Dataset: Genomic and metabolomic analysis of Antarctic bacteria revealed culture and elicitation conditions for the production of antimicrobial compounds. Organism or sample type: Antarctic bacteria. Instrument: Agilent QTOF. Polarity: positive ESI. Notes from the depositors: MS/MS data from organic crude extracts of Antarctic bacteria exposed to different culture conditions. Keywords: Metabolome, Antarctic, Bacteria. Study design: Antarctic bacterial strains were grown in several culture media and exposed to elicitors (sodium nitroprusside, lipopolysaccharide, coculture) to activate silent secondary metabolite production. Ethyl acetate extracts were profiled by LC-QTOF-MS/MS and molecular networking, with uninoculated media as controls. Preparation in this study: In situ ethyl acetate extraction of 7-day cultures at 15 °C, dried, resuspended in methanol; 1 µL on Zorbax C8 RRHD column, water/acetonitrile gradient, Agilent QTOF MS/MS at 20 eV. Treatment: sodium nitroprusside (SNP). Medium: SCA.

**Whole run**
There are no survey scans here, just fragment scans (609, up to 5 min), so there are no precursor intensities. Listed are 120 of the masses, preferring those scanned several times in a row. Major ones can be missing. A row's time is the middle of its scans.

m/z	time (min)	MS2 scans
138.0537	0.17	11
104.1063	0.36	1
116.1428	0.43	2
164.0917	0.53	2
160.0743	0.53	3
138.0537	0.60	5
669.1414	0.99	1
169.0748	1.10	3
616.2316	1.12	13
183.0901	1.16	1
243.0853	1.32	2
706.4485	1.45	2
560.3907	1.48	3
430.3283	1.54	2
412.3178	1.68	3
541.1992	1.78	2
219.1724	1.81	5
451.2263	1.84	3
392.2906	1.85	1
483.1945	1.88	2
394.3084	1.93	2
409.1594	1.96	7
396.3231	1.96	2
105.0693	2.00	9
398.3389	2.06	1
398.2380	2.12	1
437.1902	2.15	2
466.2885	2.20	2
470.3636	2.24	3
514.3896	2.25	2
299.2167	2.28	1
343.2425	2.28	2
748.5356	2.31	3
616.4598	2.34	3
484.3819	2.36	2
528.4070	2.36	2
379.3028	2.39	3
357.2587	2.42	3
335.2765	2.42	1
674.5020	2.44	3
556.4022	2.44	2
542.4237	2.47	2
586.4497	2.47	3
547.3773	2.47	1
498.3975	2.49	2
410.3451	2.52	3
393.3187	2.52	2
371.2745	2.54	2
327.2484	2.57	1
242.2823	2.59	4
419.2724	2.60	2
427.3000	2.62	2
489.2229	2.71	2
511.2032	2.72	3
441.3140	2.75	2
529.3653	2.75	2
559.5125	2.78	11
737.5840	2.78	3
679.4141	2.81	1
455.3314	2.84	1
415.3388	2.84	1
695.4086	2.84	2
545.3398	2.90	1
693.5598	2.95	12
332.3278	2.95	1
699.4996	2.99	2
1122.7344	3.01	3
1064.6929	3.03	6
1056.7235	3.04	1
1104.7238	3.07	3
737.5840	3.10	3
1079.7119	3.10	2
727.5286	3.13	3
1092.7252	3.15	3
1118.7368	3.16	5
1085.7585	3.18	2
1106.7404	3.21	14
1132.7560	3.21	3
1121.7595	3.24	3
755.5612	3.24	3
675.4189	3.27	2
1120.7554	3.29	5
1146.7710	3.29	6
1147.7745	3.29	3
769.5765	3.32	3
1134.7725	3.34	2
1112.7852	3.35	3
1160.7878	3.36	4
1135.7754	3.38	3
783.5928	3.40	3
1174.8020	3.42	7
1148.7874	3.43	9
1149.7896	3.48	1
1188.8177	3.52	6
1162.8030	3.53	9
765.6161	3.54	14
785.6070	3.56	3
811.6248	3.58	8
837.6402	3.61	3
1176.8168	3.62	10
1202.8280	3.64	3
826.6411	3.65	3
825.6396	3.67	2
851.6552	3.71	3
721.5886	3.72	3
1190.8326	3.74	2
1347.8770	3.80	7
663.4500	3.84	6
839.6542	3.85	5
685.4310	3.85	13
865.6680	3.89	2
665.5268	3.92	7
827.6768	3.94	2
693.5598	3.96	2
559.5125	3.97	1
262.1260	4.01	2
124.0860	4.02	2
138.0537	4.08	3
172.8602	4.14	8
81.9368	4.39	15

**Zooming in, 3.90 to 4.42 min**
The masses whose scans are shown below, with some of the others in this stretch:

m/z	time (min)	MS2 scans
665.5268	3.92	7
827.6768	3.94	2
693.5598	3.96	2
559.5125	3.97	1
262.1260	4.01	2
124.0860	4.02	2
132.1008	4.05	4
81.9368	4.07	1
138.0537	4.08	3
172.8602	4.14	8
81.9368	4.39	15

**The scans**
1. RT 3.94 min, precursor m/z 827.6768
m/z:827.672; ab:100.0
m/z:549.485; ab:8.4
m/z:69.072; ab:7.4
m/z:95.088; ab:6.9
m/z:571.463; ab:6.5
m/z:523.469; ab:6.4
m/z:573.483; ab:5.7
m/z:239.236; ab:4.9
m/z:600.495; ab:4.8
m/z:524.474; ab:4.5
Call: No confident match or formula.

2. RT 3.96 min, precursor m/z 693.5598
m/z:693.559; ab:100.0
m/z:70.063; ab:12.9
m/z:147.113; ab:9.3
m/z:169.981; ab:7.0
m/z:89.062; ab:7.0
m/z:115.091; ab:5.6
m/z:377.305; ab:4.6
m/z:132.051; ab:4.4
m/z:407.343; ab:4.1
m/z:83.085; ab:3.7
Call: By mass alone: 83.085 C6H11+, 70.063 C4H8N+.

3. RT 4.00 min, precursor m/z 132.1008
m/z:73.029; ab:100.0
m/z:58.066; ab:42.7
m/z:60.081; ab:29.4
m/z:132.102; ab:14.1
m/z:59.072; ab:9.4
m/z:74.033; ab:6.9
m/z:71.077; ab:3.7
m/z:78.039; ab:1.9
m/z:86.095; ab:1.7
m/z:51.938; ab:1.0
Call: Ion C6H14NO2+, likely [M+H]+ of C6H13NO2; structure open. Confidence 0.75.
Peaks:
58.066 C3H8N+ loss of C3H6O2
60.081 C3H10N+ loss of C3H4O2
73.029 C3H5O2+ loss of C3H9N
132.102 precursor

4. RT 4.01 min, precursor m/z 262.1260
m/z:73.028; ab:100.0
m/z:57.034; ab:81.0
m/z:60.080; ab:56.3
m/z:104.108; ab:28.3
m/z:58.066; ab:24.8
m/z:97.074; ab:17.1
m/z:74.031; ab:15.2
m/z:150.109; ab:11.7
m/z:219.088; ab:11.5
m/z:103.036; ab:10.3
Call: Ion formula probably C11H20NO6+. Confidence 0.52.
Peaks:
57.034 C3H5O+
58.066 C3H8N+
60.080 C3H10N+
73.028 C3H5O2+
104.108 C5H14NO+
219.088 C9H15O6+ loss of C2H5N

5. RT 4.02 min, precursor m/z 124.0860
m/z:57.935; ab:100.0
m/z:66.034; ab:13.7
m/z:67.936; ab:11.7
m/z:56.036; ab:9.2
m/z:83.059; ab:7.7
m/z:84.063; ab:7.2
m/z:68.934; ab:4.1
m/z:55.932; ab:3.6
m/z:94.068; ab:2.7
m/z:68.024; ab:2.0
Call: Likely inorganic or metal-containing ion. Confidence 0.80.

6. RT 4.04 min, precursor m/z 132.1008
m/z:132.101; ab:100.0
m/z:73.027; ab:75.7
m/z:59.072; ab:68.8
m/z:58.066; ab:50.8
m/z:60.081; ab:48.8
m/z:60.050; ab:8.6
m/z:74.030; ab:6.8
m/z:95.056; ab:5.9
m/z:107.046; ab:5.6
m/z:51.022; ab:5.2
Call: Tentatively Beta-alanine betaine, C[N+](C)(C)CCC(=O)[O-] or a related isomer (C6H13NO2, [M+H]+). Confidence 0.52.
Peaks:
51.022 C4H3+
58.066 C3H8N+ loss of C3H6O2
60.081 C3H10N+ loss of C3H4O2
73.027 C3H5O2+ loss of C3H9N
132.101 precursor
Chance of each structure for C6H13NO2 [M+H]+:
Beta-alanine betaine, C[N+](C)(C)CCC(=O)[O-], p=0.44
none of these, p=0.56

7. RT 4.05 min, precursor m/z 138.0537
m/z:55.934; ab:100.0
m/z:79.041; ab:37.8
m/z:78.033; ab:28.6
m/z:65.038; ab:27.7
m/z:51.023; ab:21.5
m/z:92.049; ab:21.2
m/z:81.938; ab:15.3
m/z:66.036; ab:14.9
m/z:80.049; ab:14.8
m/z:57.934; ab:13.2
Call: The ion is C7H8NO2+. Confidence 1.00.
Peaks:
51.023 C4H3+ loss of C3H5NO2
65.038 C5H5+ loss of C2H3NO2
78.033 C5H4N+ loss of C2H4O2
80.049 C5H6N+ loss of C2H2O2
92.049 C6H6N+ loss of CH2O2

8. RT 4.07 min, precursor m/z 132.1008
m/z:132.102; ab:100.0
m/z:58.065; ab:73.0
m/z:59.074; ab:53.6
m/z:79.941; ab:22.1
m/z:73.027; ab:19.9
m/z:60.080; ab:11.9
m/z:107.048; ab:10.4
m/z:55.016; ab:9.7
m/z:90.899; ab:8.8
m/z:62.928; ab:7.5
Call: Ion C6H14NO2+, likely [M+H]+ of C6H13NO2; structure open. A better scan would help confirm this. Confidence 0.85.
Peaks:
58.065 C3H8N+ loss of C3H6O2
73.027 C3H5O2+ loss of C3H9N
132.102 precursor

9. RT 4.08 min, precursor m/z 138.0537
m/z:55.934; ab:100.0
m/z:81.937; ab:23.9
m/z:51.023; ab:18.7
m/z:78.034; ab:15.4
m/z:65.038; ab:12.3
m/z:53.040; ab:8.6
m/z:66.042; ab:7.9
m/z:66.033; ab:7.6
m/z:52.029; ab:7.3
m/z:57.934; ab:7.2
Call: The ion is C7H8NO2+. Some main peaks are unassigned, so the spectrum may be mixed.

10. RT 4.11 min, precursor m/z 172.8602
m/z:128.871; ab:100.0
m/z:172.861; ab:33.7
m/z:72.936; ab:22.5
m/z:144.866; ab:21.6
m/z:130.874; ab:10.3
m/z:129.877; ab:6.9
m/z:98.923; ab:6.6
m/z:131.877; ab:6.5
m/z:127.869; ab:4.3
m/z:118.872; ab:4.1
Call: Likely inorganic or metal-containing ion. Confidence 0.80.

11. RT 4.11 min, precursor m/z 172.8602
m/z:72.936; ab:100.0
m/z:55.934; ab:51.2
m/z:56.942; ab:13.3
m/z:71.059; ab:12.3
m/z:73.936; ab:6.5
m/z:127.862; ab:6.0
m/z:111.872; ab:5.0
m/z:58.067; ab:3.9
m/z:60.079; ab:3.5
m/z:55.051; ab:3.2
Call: Likely inorganic or metal-containing ion. Confidence 0.80.

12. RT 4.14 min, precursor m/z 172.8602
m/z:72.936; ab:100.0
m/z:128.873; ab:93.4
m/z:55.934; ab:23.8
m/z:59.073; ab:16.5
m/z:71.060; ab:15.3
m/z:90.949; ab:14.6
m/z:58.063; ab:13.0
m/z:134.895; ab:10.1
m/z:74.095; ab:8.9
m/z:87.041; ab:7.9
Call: Likely inorganic or metal-containing ion. Confidence 0.80.

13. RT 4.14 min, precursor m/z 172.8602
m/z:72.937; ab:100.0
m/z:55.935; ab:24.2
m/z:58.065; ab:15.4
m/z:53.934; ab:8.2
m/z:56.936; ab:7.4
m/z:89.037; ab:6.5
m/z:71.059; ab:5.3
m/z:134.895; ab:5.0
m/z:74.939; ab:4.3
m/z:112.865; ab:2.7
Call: Likely inorganic or metal-containing ion. Confidence 0.80.

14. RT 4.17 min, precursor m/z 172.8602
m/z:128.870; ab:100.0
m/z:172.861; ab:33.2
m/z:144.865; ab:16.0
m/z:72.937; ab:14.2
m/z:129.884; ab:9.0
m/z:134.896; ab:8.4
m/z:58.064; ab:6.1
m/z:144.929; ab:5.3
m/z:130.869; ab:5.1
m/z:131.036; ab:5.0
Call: Likely inorganic or metal-containing ion. Confidence 0.80.

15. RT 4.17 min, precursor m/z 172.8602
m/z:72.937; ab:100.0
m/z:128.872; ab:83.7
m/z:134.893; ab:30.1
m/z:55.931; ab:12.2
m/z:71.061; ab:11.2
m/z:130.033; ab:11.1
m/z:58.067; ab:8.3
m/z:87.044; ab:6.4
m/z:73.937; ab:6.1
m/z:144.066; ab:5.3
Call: Likely inorganic or metal-containing ion. Confidence 0.80.

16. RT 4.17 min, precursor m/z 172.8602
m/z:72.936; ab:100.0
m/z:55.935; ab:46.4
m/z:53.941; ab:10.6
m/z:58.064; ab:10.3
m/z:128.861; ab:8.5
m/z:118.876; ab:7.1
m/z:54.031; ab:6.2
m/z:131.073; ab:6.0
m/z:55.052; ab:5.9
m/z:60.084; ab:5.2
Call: Likely inorganic or metal-containing ion. Confidence 0.80.

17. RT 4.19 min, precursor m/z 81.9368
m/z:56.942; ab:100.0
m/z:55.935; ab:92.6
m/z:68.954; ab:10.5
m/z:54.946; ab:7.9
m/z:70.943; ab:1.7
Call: Likely inorganic or metal-containing ion. Confidence 0.80.

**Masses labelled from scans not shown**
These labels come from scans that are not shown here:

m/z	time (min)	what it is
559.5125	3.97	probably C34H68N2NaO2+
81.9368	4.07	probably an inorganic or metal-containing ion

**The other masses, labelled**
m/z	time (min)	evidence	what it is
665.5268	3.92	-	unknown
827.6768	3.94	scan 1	unknown
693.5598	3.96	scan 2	unknown
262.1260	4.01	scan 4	tentatively C11H20NO6+
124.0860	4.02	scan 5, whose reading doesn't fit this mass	unknown
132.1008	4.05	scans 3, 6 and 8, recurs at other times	tentatively Beta-alanine betaine or an isomer, C6H13NO2 [M+H]+ (perhaps background, or a peak's tail)
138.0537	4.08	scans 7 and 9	C7H8NO2+
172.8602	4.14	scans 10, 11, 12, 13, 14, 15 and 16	probably an inorganic or metal-containing ion
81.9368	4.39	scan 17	probably an inorganic or metal-containing ion